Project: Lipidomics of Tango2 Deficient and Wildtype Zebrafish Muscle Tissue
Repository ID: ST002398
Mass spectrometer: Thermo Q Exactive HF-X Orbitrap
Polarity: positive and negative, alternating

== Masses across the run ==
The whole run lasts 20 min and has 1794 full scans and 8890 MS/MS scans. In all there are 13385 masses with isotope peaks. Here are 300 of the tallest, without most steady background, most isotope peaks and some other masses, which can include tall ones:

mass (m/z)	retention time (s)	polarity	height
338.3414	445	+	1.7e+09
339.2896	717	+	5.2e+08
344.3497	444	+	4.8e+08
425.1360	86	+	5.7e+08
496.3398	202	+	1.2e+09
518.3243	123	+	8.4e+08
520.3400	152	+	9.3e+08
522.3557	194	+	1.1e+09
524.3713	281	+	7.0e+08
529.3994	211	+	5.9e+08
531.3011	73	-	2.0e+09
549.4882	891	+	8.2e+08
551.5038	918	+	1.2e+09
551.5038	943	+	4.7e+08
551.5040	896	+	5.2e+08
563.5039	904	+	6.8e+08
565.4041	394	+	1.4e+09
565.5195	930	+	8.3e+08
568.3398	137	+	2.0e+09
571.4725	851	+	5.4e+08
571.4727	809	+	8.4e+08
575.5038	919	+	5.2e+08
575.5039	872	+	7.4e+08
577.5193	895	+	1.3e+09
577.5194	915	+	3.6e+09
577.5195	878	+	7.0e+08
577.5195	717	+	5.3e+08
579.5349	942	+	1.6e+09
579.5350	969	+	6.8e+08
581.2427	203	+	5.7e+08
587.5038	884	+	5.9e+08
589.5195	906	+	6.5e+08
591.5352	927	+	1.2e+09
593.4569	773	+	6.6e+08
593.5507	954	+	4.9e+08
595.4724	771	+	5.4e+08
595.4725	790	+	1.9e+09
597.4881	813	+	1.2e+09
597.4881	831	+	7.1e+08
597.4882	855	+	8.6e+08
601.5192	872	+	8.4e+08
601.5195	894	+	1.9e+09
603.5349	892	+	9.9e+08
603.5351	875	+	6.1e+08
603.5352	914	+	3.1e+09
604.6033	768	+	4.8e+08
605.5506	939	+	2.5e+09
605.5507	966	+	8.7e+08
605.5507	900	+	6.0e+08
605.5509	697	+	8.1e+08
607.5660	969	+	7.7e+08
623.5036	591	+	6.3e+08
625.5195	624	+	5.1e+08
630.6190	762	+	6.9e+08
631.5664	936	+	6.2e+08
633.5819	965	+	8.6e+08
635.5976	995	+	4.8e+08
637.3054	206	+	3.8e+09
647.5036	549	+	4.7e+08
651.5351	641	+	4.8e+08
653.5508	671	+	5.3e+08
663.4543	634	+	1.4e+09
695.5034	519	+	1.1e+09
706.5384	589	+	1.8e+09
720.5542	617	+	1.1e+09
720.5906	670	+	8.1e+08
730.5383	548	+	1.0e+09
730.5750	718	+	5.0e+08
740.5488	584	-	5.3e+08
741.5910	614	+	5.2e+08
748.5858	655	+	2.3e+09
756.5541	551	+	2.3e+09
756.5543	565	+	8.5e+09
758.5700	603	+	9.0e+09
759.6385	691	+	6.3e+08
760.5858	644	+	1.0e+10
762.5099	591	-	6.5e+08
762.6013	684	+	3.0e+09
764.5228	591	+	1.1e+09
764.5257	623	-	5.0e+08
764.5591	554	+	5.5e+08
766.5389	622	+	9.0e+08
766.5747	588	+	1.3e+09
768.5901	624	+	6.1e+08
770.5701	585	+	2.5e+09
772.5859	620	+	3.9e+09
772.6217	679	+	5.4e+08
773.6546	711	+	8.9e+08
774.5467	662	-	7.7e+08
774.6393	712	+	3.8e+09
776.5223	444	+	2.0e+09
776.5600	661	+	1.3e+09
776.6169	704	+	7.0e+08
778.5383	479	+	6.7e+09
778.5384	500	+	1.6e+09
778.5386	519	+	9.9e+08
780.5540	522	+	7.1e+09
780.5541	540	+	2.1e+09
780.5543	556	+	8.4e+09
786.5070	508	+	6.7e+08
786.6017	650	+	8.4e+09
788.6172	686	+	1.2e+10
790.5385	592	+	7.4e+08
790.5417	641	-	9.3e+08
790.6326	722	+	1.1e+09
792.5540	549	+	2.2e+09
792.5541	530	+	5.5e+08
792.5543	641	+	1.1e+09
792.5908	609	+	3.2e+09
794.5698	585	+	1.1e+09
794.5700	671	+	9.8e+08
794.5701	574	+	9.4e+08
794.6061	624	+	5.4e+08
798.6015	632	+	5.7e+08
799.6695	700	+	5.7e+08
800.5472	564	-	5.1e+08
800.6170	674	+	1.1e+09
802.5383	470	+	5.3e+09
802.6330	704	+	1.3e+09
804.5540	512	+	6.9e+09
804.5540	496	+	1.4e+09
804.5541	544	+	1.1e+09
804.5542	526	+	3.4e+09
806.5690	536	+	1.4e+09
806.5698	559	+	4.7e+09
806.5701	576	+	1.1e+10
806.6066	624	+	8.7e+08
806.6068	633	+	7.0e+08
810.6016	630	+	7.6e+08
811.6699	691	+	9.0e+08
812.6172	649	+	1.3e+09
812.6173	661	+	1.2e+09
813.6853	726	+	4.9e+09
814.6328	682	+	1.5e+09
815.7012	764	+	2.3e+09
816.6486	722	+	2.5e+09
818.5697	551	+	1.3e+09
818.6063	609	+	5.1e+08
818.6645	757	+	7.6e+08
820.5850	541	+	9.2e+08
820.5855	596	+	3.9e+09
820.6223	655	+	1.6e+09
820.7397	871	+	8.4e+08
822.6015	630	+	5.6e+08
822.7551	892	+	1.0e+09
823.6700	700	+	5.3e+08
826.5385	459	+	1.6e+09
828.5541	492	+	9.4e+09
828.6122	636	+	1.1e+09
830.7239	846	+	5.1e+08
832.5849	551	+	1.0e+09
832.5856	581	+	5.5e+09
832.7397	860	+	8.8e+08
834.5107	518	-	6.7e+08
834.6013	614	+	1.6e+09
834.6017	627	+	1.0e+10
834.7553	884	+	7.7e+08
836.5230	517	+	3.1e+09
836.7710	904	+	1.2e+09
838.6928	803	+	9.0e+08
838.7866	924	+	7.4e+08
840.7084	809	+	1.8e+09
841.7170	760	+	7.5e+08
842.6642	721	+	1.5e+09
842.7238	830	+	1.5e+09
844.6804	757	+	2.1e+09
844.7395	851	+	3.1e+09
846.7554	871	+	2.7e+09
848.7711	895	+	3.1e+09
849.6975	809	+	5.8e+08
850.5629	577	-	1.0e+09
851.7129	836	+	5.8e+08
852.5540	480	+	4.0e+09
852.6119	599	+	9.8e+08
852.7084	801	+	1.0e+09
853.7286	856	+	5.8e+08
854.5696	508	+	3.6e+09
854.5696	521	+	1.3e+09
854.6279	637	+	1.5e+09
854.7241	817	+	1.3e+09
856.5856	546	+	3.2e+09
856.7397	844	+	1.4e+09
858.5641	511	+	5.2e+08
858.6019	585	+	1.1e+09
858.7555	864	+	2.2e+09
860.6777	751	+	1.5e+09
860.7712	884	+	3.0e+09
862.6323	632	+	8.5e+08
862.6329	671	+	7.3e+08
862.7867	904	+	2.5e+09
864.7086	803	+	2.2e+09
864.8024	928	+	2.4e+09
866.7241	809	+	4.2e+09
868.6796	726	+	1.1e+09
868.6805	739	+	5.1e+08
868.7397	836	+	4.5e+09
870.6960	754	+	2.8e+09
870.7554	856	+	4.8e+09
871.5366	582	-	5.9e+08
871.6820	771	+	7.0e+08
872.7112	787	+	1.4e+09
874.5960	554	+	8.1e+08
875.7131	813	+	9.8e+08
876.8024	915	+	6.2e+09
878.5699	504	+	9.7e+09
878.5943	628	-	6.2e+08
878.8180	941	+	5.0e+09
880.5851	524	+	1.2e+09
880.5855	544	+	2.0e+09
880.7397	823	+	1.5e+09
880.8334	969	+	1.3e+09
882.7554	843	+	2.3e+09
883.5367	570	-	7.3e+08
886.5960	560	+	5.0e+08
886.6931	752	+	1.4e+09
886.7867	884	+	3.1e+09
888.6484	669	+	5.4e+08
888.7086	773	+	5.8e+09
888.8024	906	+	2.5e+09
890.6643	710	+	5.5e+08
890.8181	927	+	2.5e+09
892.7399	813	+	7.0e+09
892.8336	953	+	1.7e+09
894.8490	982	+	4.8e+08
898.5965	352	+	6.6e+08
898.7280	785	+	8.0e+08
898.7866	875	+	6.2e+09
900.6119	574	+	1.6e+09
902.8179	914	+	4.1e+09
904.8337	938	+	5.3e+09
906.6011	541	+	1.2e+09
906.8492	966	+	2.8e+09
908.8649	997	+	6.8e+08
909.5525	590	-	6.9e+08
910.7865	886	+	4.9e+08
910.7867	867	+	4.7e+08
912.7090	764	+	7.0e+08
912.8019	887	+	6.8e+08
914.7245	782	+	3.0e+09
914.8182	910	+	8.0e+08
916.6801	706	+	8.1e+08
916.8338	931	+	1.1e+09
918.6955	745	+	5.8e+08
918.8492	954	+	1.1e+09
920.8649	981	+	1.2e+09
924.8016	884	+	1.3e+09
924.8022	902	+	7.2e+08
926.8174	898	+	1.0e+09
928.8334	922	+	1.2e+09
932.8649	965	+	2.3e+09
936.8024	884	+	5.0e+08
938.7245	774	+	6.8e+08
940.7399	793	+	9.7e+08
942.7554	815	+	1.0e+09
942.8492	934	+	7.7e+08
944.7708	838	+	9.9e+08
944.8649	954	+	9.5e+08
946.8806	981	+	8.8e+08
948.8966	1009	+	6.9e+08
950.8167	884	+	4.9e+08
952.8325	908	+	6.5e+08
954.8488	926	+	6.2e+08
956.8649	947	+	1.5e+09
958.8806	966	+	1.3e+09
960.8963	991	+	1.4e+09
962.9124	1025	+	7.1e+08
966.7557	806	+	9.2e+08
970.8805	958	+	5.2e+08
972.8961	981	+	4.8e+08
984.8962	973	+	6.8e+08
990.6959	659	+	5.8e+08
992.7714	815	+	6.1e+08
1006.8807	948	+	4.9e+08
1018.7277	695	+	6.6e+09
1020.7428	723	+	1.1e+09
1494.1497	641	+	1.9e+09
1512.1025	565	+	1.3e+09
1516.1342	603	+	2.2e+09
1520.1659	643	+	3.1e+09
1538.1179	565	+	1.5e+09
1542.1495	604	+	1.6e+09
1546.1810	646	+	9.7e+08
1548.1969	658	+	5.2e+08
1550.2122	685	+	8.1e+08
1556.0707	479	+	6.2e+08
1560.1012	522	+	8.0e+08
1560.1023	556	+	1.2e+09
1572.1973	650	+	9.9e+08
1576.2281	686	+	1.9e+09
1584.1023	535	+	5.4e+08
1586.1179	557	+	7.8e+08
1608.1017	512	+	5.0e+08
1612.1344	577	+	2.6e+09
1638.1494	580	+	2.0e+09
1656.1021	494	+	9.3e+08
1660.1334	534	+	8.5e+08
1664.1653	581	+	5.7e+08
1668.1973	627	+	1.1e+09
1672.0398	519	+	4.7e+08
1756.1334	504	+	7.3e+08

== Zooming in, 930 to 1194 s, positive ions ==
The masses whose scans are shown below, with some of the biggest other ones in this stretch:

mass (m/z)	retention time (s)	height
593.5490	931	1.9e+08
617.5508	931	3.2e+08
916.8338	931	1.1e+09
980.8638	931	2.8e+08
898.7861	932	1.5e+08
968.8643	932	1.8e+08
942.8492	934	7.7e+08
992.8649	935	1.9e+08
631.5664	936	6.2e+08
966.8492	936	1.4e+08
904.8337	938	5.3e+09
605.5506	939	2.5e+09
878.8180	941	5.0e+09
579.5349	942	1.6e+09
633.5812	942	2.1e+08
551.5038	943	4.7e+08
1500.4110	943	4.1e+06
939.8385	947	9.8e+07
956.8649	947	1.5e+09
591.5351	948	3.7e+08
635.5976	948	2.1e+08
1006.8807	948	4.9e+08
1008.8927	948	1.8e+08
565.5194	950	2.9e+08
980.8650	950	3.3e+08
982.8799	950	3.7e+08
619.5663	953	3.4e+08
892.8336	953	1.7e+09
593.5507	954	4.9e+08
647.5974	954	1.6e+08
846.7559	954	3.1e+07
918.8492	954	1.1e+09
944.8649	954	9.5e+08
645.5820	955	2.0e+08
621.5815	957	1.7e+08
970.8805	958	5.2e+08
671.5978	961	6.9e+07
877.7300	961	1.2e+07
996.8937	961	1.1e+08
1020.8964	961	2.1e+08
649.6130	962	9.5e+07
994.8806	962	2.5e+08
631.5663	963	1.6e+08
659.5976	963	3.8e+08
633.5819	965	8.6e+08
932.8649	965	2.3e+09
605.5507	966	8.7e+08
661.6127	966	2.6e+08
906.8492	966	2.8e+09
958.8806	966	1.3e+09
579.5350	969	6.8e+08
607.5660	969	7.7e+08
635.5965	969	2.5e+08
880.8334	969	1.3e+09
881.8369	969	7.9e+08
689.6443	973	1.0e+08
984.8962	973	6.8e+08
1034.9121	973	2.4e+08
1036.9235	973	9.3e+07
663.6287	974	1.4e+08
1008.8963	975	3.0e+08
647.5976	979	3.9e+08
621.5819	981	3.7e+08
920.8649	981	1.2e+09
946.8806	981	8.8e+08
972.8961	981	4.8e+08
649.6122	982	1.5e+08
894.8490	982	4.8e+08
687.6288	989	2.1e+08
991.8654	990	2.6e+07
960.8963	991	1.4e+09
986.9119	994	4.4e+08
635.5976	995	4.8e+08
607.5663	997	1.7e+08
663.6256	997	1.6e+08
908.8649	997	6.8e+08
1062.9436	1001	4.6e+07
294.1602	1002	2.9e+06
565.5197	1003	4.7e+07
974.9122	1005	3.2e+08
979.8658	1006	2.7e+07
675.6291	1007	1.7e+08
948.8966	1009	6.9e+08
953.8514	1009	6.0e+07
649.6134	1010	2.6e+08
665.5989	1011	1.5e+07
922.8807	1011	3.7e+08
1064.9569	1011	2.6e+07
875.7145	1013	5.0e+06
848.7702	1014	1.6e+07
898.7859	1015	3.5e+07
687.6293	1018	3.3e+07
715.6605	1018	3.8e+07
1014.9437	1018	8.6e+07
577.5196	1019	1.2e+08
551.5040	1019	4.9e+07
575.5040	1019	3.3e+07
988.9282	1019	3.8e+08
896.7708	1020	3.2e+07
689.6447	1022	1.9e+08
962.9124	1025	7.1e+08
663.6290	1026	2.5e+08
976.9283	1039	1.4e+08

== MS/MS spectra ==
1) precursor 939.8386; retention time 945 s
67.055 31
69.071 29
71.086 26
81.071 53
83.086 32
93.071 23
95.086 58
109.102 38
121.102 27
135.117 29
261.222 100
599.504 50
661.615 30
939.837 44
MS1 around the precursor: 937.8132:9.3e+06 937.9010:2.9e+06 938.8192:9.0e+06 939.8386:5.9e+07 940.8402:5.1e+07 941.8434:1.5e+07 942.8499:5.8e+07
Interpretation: Tentative composition C61H111O6+.
Peak formulas, by exact mass: 939.837 C61H111O6+ (precursor) | 661.615 C43H81O4+ | 599.504 C39H67O4+ | 261.222 C18H29O+ | 135.117 C10H15+ | 121.102 C9H13+ | 109.102 C8H13+ | 95.086 C7H11+ | 93.071 C7H9+ | 83.086 C6H11+ | 81.071 C6H9+ | 71.086 C5H11+ | 69.071 C5H9+ | 67.055 C5H7+

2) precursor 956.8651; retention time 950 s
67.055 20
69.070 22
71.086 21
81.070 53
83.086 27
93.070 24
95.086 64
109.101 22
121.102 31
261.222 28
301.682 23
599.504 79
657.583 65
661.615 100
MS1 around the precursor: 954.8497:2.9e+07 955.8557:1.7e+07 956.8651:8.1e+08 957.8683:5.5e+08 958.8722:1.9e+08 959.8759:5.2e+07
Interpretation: Lipid: TG 58:4 (C61H110O6, [M+NH4]+).
Peak formulas, by exact mass: 661.615 C43H81O4+ | 657.583 C43H77O4+ | 599.504 C39H67O4+ | 261.222 C18H29O+ | 121.102 C9H13+ | 109.101 C8H13+ | 95.086 C7H11+ | 93.070 C7H9+ | 83.086 C6H11+ | 81.070 C6H9+ | 71.086 C5H11+ | 69.070 C5H9+ | 67.055 C5H7+

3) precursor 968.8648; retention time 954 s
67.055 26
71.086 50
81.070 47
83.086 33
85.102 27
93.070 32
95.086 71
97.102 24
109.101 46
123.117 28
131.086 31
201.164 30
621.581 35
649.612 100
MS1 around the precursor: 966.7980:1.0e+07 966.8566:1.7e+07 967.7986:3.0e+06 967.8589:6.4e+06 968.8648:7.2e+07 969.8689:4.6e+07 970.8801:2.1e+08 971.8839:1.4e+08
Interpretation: [M+NH4]+ of TG 59:5, C62H110O6 (rule-based lipid annotation).
Peak formulas, by exact mass: 201.164 C15H21+ | 131.086 C10H11+ | 123.117 C9H15+ | 109.101 C8H13+ | 97.102 C7H13+ | 95.086 C7H11+ | 93.070 C7H9+ | 85.102 C6H13+ | 83.086 C6H11+ | 81.070 C6H9+ | 71.086 C5H11+ | 67.055 C5H7+

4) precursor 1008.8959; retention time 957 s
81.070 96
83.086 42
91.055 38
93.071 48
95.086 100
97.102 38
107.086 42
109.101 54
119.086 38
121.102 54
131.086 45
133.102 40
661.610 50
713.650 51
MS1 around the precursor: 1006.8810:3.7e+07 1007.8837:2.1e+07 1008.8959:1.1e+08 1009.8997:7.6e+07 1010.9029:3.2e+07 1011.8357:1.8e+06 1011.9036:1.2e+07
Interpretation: Tentative composition C65H118NO6+.
Peak formulas, by exact mass: 713.650 C47H85O4+ | 133.102 C10H13+ | 131.086 C10H11+ | 121.102 C9H13+ | 119.086 C9H11+ | 109.101 C8H13+ | 107.086 C8H11+ | 97.102 C7H13+ | 95.086 C7H11+ | 93.071 C7H9+ | 91.055 C7H7+ | 83.086 C6H11+ | 81.070 C6H9+

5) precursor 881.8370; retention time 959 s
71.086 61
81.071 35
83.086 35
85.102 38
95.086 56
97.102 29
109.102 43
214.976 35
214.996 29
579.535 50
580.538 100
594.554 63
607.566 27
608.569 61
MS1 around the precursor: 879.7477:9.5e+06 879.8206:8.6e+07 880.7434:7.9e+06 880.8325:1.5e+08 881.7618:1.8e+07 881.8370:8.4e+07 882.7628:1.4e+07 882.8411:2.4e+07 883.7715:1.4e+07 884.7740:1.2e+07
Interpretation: The ion is C55H110NO6+. Likely class: Glycerolipids. The selected precursor is its M+1 isotope peak.

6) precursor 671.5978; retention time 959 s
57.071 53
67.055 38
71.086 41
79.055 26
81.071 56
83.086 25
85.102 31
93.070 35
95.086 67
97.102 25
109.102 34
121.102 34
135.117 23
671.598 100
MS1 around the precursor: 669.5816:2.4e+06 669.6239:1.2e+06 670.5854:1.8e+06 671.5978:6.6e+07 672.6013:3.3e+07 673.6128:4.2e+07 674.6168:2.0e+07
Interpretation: Tentative composition C44H79O4+.
Peak formulas, by exact mass: 671.598 C44H79O4+ (precursor) | 135.117 C10H15+ | 121.102 C9H13+ | 109.102 C8H13+ | 97.102 C7H13+ | 95.086 C7H11+ | 93.070 C7H9+ | 85.102 C6H13+ | 83.086 C6H11+ | 81.071 C6H9+ | 79.055 C6H7+ | 71.086 C5H11+ | 67.055 C5H7+ | 57.071 C4H9+

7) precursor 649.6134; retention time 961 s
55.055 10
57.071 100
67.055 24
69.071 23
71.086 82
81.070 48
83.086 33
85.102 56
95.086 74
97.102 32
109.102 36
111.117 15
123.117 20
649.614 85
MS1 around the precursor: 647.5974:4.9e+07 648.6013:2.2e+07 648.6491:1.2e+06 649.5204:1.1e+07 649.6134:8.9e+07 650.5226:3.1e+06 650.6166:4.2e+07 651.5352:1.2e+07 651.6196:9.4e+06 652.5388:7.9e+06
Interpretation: Tentative composition C42H81O4+.
Peak formulas, by exact mass: 649.614 C42H81O4+ (precursor) | 123.117 C9H15+ | 111.117 C8H15+ | 109.102 C8H13+ | 97.102 C7H13+ | 95.086 C7H11+ | 85.102 C6H13+ | 83.086 C6H11+ | 81.070 C6H9+ | 71.086 C5H11+ | 69.071 C5H9+ | 67.055 C5H7+ | 57.071 C4H9+ | 55.055 C4H7+

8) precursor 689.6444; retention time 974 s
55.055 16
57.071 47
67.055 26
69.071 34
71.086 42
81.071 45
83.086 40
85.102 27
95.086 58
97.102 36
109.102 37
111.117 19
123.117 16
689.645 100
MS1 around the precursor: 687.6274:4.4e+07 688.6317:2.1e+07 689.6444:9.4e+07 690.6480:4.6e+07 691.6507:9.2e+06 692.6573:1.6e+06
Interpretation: Tentative composition C45H85O4+.
Peak formulas, by exact mass: 689.645 C45H85O4+ (precursor) | 123.117 C9H15+ | 111.117 C8H15+ | 109.102 C8H13+ | 97.102 C7H13+ | 95.086 C7H11+ | 85.102 C6H13+ | 83.086 C6H11+ | 81.071 C6H9+ | 71.086 C5H11+ | 69.071 C5H9+ | 67.055 C5H7+ | 57.071 C4H9+ | 55.055 C4H7+

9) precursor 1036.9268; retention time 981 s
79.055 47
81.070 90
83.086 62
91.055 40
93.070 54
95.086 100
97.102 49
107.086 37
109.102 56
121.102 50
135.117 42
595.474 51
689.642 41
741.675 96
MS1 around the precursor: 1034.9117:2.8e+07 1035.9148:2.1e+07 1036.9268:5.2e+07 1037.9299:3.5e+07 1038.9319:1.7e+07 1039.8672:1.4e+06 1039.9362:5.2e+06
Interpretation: Ion C67H122NO6+, likely [M+NH4]+ of C67H118O6; structure open.
Peak formulas, by exact mass: 595.474 C39H63O4+ | 135.117 C10H15+ | 121.102 C9H13+ | 109.102 C8H13+ | 107.086 C8H11+ | 97.102 C7H13+ | 95.086 C7H11+ | 93.070 C7H9+ | 91.055 C7H7+ | 83.086 C6H11+ | 81.070 C6H9+ | 79.055 C6H7+

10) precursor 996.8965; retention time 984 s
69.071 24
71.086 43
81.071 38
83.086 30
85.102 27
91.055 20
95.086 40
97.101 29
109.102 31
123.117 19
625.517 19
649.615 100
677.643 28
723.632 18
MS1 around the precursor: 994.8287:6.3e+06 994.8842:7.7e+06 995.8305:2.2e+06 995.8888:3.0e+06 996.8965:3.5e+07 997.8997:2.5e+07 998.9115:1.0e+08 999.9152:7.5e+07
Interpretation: Ion C64H118NO6+, likely [M+NH4]+ of C64H114O6; structure open. Likely class: Glycerolipids.
Peak formulas, by exact mass: 723.632 C48H83O4+ | 649.615 C42H81O4+ | 123.117 C9H15+ | 109.102 C8H13+ | 97.101 C7H13+ | 95.086 C7H11+ | 91.055 C7H7+ | 85.102 C6H13+ | 83.086 C6H11+ | 81.071 C6H9+ | 71.086 C5H11+ | 69.071 C5H9+

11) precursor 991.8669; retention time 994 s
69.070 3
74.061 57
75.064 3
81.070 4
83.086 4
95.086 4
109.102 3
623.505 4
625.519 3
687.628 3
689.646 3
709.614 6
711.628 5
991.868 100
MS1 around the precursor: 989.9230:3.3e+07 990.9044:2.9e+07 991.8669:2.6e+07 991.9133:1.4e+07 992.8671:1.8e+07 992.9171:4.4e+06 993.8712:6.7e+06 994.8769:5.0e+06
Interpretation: The ion is C63H116NaO6+. A better scan would help confirm this.

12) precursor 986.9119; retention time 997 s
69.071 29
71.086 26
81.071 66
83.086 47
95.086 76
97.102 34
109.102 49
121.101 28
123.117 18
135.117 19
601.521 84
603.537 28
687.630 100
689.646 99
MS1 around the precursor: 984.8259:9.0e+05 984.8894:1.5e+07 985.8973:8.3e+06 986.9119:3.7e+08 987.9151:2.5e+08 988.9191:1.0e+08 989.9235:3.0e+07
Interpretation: Level 3: TG 60:3 | C63H116O6 | [M+NH4]+.
Peak formulas, by exact mass: 689.646 C45H85O4+ | 687.630 C45H83O4+ | 603.537 C39H71O4+ | 601.521 C39H69O4+ | 135.117 C10H15+ | 123.117 C9H15+ | 121.101 C9H13+ | 109.102 C8H13+ | 97.102 C7H13+ | 95.086 C7H11+ | 83.086 C6H11+ | 81.071 C6H9+ | 71.086 C5H11+ | 69.071 C5H9+

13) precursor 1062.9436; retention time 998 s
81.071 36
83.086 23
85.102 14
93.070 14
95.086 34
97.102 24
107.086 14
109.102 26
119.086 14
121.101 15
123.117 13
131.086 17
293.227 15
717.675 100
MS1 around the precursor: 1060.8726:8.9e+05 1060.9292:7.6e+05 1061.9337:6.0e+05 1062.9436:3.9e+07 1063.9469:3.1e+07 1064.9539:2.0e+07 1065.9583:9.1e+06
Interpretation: The ion is C69H124NO6+.
Peak formulas, by exact mass: 293.227 C22H29+ | 131.086 C10H11+ | 123.117 C9H15+ | 121.101 C9H13+ | 119.086 C9H11+ | 109.102 C8H13+ | 107.086 C8H11+ | 97.102 C7H13+ | 95.086 C7H11+ | 93.070 C7H9+ | 85.102 C6H13+ | 83.086 C6H11+ | 81.071 C6H9+

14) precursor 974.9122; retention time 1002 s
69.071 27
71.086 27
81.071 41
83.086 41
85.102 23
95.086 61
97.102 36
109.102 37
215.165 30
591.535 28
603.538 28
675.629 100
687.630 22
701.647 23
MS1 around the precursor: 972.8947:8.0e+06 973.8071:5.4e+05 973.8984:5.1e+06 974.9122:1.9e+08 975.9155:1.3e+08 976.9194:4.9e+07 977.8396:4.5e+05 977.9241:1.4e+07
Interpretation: triacylglycerol; TG 59:2; C62H116O6; [M+NH4]+.
Peak formulas, by exact mass: 701.647 C46H85O4+ | 687.630 C45H83O4+ | 675.629 C44H83O4+ | 603.538 C39H71O4+ | 591.535 C38H71O4+ | 215.165 C12H23O3+ | 109.102 C8H13+ | 97.102 C7H13+ | 95.086 C7H11+ | 85.102 C6H13+ | 83.086 C6H11+ | 81.071 C6H9+ | 71.086 C5H11+ | 69.071 C5H9+

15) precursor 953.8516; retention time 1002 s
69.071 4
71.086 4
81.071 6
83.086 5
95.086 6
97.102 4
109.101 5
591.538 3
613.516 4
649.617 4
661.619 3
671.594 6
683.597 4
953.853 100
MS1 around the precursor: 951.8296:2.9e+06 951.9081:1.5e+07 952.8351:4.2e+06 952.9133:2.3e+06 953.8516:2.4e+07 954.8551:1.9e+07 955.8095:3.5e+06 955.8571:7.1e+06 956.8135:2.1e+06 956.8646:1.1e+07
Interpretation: Tentative composition C60H114NaO6+. A better scan would help confirm this.
Peak formulas, by exact mass: 953.853 C60H114NaO6+ (precursor) | 683.597 C43H80NaO4+ | 649.617 C42H81O4+ | 591.538 C38H71O4+ | 109.101 C8H13+ | 97.102 C7H13+ | 95.086 C7H11+ | 83.086 C6H11+ | 81.071 C6H9+ | 71.086 C5H11+ | 69.071 C5H9+

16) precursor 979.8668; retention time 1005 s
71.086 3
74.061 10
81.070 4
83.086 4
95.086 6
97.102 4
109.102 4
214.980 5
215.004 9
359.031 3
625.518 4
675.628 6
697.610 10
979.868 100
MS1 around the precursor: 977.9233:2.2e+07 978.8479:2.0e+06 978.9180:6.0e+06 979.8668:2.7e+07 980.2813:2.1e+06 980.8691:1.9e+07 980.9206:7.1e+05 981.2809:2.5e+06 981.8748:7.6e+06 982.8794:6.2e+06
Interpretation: Appears at about the same time as scan 14, and the two masses fit one molecule, C62H116O6, as [M+NH4]+ there and [M+Na]+ here. That would make the ion C62H116NaO6+.
Peak formulas, by exact mass: 979.868 C62H116NaO6+ (precursor) | 675.628 C42H84NaO4+ | 625.518 C39H70NaO4+ | 109.102 C8H13+ | 97.102 C7H13+ | 95.086 C7H11+ | 83.086 C6H11+ | 81.070 C6H9+ | 71.086 C5H11+

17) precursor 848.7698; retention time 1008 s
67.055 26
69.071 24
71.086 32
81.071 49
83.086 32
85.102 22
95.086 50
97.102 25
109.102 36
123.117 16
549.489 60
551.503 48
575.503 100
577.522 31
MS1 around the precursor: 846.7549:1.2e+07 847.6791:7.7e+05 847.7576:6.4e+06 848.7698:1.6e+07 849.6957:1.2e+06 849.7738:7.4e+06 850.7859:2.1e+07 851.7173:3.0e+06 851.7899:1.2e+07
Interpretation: triacylglycerol; TG 50:2; C53H98O6; [M+NH4]+.
Peak formulas, by exact mass: 577.522 C37H69O4+ | 549.489 C35H65O4+ | 123.117 C9H15+ | 109.102 C8H13+ | 97.102 C7H13+ | 95.086 C7H11+ | 85.102 C6H13+ | 83.086 C6H11+ | 81.071 C6H9+ | 71.086 C5H11+ | 69.071 C5H9+ | 67.055 C5H7+

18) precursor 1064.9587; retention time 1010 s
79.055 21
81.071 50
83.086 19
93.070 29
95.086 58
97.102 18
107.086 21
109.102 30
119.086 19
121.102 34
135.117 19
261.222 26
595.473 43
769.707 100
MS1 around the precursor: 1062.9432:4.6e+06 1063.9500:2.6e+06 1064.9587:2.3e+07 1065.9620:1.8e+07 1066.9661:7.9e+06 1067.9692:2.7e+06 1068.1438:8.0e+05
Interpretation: Ion C69H126NO6+, likely [M+NH4]+ of C69H122O6; structure open. Likely class: Glycerolipids.
Peak formulas, by exact mass: 769.707 C51H93O4+ | 595.473 C39H63O4+ | 261.222 C18H29O+ | 135.117 C10H15+ | 121.102 C9H13+ | 119.086 C9H11+ | 109.102 C8H13+ | 107.086 C8H11+ | 97.102 C7H13+ | 95.086 C7H11+ | 93.070 C7H9+ | 83.086 C6H11+ | 81.071 C6H9+ | 79.055 C6H7+

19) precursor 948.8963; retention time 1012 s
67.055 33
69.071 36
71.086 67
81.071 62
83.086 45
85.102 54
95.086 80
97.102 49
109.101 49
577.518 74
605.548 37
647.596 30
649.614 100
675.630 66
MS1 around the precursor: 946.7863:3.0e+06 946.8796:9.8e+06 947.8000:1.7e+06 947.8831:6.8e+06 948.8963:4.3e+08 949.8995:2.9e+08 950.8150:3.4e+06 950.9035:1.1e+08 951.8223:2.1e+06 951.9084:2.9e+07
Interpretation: triacylglycerol; TG 57:1; C60H114O6; [M+NH4]+.
Peak formulas, by exact mass: 675.630 C44H83O4+ | 649.614 C42H81O4+ | 109.101 C8H13+ | 97.102 C7H13+ | 95.086 C7H11+ | 85.102 C6H13+ | 83.086 C6H11+ | 81.071 C6H9+ | 71.086 C5H11+ | 69.071 C5H9+ | 67.055 C5H7+

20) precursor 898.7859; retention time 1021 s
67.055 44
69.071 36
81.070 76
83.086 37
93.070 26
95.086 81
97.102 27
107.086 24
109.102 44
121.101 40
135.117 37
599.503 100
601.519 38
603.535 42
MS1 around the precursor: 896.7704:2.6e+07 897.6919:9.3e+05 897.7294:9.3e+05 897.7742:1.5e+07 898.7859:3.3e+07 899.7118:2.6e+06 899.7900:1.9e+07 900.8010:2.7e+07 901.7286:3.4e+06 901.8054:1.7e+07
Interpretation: triacylglycerol; TG 54:5; C57H100O6; [M+NH4]+. Only the total of carbons and double bonds is known.
Peak formulas, by exact mass: 603.535 C39H71O4+ | 135.117 C10H15+ | 121.101 C9H13+ | 109.102 C8H13+ | 107.086 C8H11+ | 97.102 C7H13+ | 95.086 C7H11+ | 93.070 C7H9+ | 83.086 C6H11+ | 81.070 C6H9+ | 69.071 C5H9+ | 67.055 C5H7+

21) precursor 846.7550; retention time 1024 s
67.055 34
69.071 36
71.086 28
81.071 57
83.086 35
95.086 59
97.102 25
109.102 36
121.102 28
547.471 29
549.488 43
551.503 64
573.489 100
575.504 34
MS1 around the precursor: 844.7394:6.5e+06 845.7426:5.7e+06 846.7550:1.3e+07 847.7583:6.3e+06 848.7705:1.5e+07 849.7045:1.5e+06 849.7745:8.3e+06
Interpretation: [M+NH4]+ of TG 50:3, C53H96O6 (rule-based lipid annotation).
Peak formulas, by exact mass: 575.504 C37H67O4+ | 573.489 C37H65O4+ | 549.488 C35H65O4+ | 121.102 C9H13+ | 109.102 C8H13+ | 97.102 C7H13+ | 95.086 C7H11+ | 83.086 C6H11+ | 81.071 C6H9+ | 71.086 C5H11+ | 69.071 C5H9+ | 67.055 C5H7+

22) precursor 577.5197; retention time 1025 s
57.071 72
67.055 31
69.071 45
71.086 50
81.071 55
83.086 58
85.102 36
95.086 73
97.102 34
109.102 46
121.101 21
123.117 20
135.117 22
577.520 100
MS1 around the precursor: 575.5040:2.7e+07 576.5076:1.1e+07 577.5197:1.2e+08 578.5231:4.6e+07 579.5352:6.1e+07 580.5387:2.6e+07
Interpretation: The ion is C37H69O4+.
Peak formulas, by exact mass: 577.520 C37H69O4+ (precursor) | 135.117 C10H15+ | 123.117 C9H15+ | 121.101 C9H13+ | 109.102 C8H13+ | 97.102 C7H13+ | 95.086 C7H11+ | 85.102 C6H13+ | 83.086 C6H11+ | 81.071 C6H9+ | 71.086 C5H11+ | 69.071 C5H9+ | 67.055 C5H7+ | 57.071 C4H9+

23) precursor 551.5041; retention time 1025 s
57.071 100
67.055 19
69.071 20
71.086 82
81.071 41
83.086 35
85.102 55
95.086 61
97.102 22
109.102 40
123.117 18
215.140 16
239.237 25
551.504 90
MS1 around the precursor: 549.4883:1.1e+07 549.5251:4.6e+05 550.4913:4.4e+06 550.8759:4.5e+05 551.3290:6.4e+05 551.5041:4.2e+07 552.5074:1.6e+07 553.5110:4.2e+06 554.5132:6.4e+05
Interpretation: The ion is C35H67O4+.
Peak formulas, by exact mass: 551.504 C35H67O4+ (precursor) | 239.237 C16H31O+ | 123.117 C9H15+ | 109.102 C8H13+ | 97.102 C7H13+ | 95.086 C7H11+ | 85.102 C6H13+ | 83.086 C6H11+ | 81.071 C6H9+ | 71.086 C5H11+ | 69.071 C5H9+ | 67.055 C5H7+ | 57.071 C4H9+

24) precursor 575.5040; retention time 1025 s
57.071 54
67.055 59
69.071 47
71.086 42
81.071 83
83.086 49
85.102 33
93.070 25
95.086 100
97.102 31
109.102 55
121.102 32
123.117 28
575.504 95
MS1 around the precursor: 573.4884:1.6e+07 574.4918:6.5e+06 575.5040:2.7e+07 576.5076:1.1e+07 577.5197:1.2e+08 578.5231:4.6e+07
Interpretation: The ion is C37H67O4+.
Peak formulas, by exact mass: 575.504 C37H67O4+ (precursor) | 123.117 C9H15+ | 121.102 C9H13+ | 109.102 C8H13+ | 97.102 C7H13+ | 95.086 C7H11+ | 93.070 C7H9+ | 85.102 C6H13+ | 83.086 C6H11+ | 81.071 C6H9+ | 71.086 C5H11+ | 69.071 C5H9+ | 67.055 C5H7+ | 57.071 C4H9+

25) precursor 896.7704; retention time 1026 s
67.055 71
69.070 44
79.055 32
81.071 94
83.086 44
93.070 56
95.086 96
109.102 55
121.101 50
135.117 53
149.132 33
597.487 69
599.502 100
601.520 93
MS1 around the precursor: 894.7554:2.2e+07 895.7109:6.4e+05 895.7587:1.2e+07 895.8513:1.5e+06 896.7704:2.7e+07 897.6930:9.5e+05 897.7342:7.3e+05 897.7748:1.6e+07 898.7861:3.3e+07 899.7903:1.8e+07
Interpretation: [M+NH4]+ of TG 54:6, C57H98O6 (rule-based lipid annotation).
Peak formulas, by exact mass: 601.520 C39H69O4+ | 149.132 C11H17+ | 135.117 C10H15+ | 121.101 C9H13+ | 109.102 C8H13+ | 95.086 C7H11+ | 93.070 C7H9+ | 83.086 C6H11+ | 81.071 C6H9+ | 79.055 C6H7+ | 69.070 C5H9+ | 67.055 C5H7+

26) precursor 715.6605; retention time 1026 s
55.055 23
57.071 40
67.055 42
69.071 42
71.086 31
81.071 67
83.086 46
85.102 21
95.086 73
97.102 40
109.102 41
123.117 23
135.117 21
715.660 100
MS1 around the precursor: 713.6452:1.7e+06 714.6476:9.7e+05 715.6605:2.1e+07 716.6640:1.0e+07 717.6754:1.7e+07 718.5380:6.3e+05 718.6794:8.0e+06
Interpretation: The ion is C47H87O4+. Likely class: Glycerolipids.
Peak formulas, by exact mass: 715.660 C47H87O4+ (precursor) | 135.117 C10H15+ | 123.117 C9H15+ | 109.102 C8H13+ | 97.102 C7H13+ | 95.086 C7H11+ | 85.102 C6H13+ | 83.086 C6H11+ | 81.071 C6H9+ | 71.086 C5H11+ | 69.071 C5H9+ | 67.055 C5H7+ | 57.071 C4H9+ | 55.055 C4H7+

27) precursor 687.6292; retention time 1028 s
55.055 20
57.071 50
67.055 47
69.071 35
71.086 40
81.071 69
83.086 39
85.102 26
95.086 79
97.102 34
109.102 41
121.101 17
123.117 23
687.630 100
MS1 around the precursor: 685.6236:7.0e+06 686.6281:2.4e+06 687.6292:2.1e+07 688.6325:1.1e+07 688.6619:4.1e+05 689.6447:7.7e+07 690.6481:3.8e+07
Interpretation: The ion is C45H83O4+.
Peak formulas, by exact mass: 687.630 C45H83O4+ (precursor) | 123.117 C9H15+ | 121.101 C9H13+ | 109.102 C8H13+ | 97.102 C7H13+ | 95.086 C7H11+ | 85.102 C6H13+ | 83.086 C6H11+ | 81.071 C6H9+ | 71.086 C5H11+ | 69.071 C5H9+ | 67.055 C5H7+ | 57.071 C4H9+ | 55.055 C4H7+

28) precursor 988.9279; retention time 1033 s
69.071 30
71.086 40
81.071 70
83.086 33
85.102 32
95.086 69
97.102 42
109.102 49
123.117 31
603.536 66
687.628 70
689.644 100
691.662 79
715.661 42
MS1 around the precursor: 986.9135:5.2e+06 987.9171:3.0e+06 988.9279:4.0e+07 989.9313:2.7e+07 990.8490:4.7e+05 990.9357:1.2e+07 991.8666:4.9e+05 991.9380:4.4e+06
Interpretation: [M+NH4]+ of TG 60:2, C63H118O6 (rule-based lipid annotation).
Peak formulas, by exact mass: 715.661 C47H87O4+ | 691.662 C45H87O4+ | 603.536 C39H71O4+ | 123.117 C9H15+ | 109.102 C8H13+ | 97.102 C7H13+ | 95.086 C7H11+ | 85.102 C6H13+ | 83.086 C6H11+ | 81.071 C6H9+ | 71.086 C5H11+ | 69.071 C5H9+

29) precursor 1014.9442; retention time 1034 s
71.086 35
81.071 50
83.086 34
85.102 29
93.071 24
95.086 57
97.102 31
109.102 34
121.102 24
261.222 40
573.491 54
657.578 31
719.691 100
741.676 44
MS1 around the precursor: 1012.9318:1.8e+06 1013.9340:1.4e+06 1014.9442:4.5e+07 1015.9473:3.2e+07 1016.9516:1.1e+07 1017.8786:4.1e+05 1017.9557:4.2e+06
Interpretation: Tentative composition C65H124NO6+.
Peak formulas, by exact mass: 719.691 C47H91O4+ | 573.491 C37H65O4+ | 261.222 C18H29O+ | 121.102 C9H13+ | 109.102 C8H13+ | 97.102 C7H13+ | 95.086 C7H11+ | 93.071 C7H9+ | 85.102 C6H13+ | 83.086 C6H11+ | 81.071 C6H9+ | 71.086 C5H11+

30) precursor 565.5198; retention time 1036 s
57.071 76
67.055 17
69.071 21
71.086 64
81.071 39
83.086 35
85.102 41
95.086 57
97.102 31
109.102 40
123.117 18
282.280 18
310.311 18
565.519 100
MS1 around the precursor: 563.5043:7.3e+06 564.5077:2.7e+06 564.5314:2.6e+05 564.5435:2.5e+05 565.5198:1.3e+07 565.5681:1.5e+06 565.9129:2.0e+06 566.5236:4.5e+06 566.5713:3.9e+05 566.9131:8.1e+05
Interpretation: The ion is C36H69O4+.
Peak formulas, by exact mass: 565.519 C36H69O4+ (precursor) | 123.117 C9H15+ | 109.102 C8H13+ | 97.102 C7H13+ | 95.086 C7H11+ | 85.102 C6H13+ | 83.086 C6H11+ | 81.071 C6H9+ | 71.086 C5H11+ | 69.071 C5H9+ | 67.055 C5H7+ | 57.071 C4H9+

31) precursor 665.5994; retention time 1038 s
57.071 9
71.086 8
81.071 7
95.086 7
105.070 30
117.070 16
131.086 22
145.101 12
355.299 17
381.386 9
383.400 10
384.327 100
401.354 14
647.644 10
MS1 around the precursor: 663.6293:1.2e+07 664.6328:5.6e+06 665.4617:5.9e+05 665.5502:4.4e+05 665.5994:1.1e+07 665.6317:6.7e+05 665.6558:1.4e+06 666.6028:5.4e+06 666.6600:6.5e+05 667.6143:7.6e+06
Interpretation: Tentative composition C44H77N2O2+.
Peak formulas, by exact mass: 401.354 C26H45N2O+ | 384.327 C26H42NO+ | 381.386 C24H49N2O+ | 145.101 C11H13+ | 131.086 C10H11+ | 117.070 C9H9+ | 105.070 C8H9+ | 95.086 C7H11+ | 81.071 C6H9+ | 71.086 C5H11+ | 57.071 C4H9+
Ranked candidates for C44H76N2O2 [M+H]+: 0.08 CCCCCCCCC=CCCCCCCCC(=O)NCc1cccc(CNC(=O)CCCCCCCC=CCCCCCCCC)c1 | 0.05 CCCCCCCCC=CCCCCCCCC(=O)NCc1ccc(CNC(=O)CCCCCCCC=CCCCCCCCC)cc1 | 0.87 other

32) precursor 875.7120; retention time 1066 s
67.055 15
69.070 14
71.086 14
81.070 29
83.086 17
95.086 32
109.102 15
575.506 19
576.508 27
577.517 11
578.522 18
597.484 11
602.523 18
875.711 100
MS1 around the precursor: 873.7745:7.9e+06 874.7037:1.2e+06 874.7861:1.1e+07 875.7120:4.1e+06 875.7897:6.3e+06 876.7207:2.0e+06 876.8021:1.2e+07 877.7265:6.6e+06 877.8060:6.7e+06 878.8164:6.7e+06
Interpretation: Tentative composition C55H96NaO6+. The spectrum may be mixed.
Peak formulas, by exact mass: 875.711 C55H96NaO6+ (precursor) | 577.517 C35H70NaO4+ | 109.102 C8H13+ | 95.086 C7H11+ | 83.086 C6H11+ | 81.070 C6H9+ | 71.086 C5H11+ | 69.070 C5H9+ | 67.055 C5H7+

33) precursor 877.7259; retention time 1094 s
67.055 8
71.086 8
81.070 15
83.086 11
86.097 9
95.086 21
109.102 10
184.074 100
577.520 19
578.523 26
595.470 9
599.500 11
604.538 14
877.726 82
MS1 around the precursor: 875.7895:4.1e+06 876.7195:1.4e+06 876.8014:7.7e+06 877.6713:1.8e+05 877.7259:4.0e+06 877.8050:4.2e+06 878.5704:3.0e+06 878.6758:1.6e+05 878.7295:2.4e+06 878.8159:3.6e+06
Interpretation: Small ions: 109.102 C8H13+, 95.086 C7H11+, 86.097 C5H12N+, 83.086 C6H11+, 81.070 C6H9+, 71.086 C5H11+, 67.055 C5H7+. Formula: undetermined. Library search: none. The spectrum may be mixed.

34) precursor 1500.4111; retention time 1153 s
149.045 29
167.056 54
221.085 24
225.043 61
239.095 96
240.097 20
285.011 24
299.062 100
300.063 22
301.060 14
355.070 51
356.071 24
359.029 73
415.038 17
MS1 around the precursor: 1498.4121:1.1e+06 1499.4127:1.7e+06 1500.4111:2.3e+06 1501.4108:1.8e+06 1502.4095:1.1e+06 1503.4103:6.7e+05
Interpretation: Likely siloxane background ion.

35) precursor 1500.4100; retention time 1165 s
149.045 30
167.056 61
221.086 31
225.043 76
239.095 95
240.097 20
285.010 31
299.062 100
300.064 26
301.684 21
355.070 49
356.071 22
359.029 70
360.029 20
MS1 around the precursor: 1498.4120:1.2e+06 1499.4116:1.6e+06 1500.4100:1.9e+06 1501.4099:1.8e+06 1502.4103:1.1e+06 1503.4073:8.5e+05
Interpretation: Likely siloxane background ion.

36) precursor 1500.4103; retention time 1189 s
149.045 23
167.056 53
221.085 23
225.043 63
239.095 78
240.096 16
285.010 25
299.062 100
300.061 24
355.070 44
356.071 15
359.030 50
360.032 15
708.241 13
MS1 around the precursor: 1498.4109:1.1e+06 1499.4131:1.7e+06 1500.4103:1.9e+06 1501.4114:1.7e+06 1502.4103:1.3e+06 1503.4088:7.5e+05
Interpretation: Likely siloxane background ion.

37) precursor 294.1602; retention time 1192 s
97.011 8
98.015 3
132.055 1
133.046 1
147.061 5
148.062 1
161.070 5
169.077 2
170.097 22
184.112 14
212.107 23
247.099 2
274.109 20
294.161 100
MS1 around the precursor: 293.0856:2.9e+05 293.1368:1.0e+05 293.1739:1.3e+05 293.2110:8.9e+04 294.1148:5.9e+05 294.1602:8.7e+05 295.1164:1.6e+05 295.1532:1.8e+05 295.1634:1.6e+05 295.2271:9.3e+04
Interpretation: Tentatively ondansetron, Cc1nccn1CC1CCc2c(c3ccccc3n2C)C1=O (C18H19N3O, [M+H]+).
Peak formulas, by exact mass: 294.161 C18H20N3O+ (precursor) | 212.107 C14H14NO+ (loss of C4H6N2) | 184.112 C13H14N+ (loss of C5H6N2O) | 170.097 C12H12N+ (loss of C6H8N2O) | 169.077 C11H9N2+ (loss of C7H11NO) | 132.055 C7H6N3+ (loss of C11H14O)
Ranked candidates for C18H19N3O [M+H]+: 0.51 ondansetron, Cc1nccn1CC1CCc2c(c3ccccc3n2C)C1=O | 0.04 Cc1nccn1CC1(C)CCC(=O)c2c1[nH]c1ccccc21 | 0.45 other

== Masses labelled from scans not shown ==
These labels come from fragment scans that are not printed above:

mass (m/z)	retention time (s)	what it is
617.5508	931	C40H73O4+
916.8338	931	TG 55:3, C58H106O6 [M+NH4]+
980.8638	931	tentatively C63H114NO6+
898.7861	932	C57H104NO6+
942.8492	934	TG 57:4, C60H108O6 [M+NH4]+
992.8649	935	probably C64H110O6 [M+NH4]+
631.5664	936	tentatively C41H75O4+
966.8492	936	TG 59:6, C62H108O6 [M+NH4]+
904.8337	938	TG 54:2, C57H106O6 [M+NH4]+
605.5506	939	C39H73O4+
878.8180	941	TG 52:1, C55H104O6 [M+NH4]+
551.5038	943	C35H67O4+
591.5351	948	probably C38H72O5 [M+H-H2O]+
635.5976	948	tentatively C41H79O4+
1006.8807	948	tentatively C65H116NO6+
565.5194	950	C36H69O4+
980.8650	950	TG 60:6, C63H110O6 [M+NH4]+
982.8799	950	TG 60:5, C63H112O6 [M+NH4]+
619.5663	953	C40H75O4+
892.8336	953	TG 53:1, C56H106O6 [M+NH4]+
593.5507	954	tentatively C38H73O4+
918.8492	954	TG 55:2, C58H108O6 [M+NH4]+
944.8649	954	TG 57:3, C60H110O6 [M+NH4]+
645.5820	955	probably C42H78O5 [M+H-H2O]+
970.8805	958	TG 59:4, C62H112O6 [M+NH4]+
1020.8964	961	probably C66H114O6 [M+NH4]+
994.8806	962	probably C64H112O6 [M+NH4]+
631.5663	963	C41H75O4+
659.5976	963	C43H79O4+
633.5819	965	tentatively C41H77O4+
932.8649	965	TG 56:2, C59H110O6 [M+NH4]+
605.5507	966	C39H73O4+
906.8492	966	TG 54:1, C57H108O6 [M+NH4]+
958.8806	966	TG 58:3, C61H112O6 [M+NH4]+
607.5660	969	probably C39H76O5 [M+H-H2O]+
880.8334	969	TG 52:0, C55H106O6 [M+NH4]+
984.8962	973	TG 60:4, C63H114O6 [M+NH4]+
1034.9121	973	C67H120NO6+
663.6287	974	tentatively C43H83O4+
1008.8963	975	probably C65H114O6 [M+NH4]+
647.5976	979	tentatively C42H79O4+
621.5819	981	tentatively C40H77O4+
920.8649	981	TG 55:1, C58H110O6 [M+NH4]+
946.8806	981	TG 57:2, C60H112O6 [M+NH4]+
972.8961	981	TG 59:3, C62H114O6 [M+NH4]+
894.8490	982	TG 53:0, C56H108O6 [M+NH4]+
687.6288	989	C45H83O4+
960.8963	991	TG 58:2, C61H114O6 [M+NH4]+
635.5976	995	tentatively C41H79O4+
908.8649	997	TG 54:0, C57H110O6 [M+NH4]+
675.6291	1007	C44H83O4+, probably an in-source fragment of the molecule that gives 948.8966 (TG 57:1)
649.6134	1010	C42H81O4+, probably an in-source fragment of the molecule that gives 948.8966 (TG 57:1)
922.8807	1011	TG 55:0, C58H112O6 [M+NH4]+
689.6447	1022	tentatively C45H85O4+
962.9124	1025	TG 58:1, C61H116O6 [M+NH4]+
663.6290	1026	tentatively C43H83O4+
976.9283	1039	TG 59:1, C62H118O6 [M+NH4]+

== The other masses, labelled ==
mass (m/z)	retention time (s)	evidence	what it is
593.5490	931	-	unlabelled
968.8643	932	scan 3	TG 59:5, C62H110O6 [M+NH4]+
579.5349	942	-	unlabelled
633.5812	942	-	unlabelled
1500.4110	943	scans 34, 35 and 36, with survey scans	probably an isotope peak of 1499.4108
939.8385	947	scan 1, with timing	probably [M+H]+ of the molecule that gives 956.8649 (TG 58:4)
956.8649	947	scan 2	TG 58:4, C61H110O6 [M+NH4]+
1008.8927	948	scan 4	tentatively C65H118NO6+
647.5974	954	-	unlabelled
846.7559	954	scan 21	TG 50:3, C53H96O6 [M+NH4]+
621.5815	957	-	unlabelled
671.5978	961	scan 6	tentatively C44H79O4+
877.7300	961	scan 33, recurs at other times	unlabelled (perhaps background, or a peak's tail)
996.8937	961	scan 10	probably C64H114O6 [M+NH4]+
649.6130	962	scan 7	tentatively C42H81O4+
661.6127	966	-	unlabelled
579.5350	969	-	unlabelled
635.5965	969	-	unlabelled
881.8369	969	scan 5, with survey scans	probably an isotope peak of 880.8334
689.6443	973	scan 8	tentatively C45H85O4+
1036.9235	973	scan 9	probably C67H118O6 [M+NH4]+
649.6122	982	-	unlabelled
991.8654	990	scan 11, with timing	probably [M+Na]+ of the molecule that gives 986.9119 (TG 60:3)
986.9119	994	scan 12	TG 60:3, C63H116O6 [M+NH4]+
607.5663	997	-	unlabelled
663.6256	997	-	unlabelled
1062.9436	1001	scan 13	C69H124NO6+
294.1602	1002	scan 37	tentatively ondansetron, C18H19N3O [M+H]+
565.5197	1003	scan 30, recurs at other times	C36H69O4+ (perhaps background, or a peak's tail)
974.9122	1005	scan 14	TG 59:2, C62H116O6 [M+NH4]+
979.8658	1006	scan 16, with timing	probably [M+Na]+ of the molecule that gives 974.9122 (TG 59:2)
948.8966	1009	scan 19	TG 57:1, C60H114O6 [M+NH4]+
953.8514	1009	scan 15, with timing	probably [M+Na]+ of the molecule that gives 948.8966 (TG 57:1)
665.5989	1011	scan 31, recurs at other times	tentatively C44H77N2O2+ (perhaps background, or a peak's tail)
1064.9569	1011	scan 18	probably C69H122O6 [M+NH4]+
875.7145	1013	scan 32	tentatively C55H96NaO6+ (the spectrum may be mixed)
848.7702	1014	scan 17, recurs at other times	TG 50:2, C53H98O6 [M+NH4]+ (perhaps background, or a peak's tail)
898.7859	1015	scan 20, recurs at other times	TG 54:5, C57H100O6 [M+NH4]+ (perhaps background, or a peak's tail)
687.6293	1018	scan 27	C45H83O4+
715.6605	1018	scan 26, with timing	C47H87O4+, probably an in-source fragment of the molecule that gives 988.9282 (TG 60:2)
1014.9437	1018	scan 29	tentatively C65H124NO6+
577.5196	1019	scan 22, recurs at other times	C37H69O4+ (perhaps background, or a peak's tail)
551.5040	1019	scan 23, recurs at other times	C35H67O4+ (perhaps background, or a peak's tail)
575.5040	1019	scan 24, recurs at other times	C37H67O4+ (perhaps background, or a peak's tail)
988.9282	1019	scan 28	TG 60:2, C63H118O6 [M+NH4]+
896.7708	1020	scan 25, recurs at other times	TG 54:6, C57H98O6 [M+NH4]+ (perhaps background, or a peak's tail)

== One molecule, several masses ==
- At 947 s, 2 masses probably come from one molecule, TG 58:4 (C61H110O6): 956.8649 [M+NH4]+ and 939.8385 [M+H]+.
- At 994 s, 2 masses probably come from one molecule, TG 60:3 (C63H116O6): 986.9119 [M+NH4]+ and 991.8654 [M+Na]+.
- At 1005 s, 2 masses probably come from one molecule, TG 59:2 (C62H116O6): 974.9122 [M+NH4]+ and 979.8658 [M+Na]+.
- At 1009 s, 4 masses probably come from one molecule, TG 57:1 (C60H114O6): 948.8966 [M+NH4]+, 953.8514 [M+Na]+, 649.6134 fragment and 675.6291 fragment.
- At 1019 s, 2 masses probably come from one molecule, TG 60:2 (C63H118O6): 988.9282 [M+NH4]+ and 715.6605 fragment.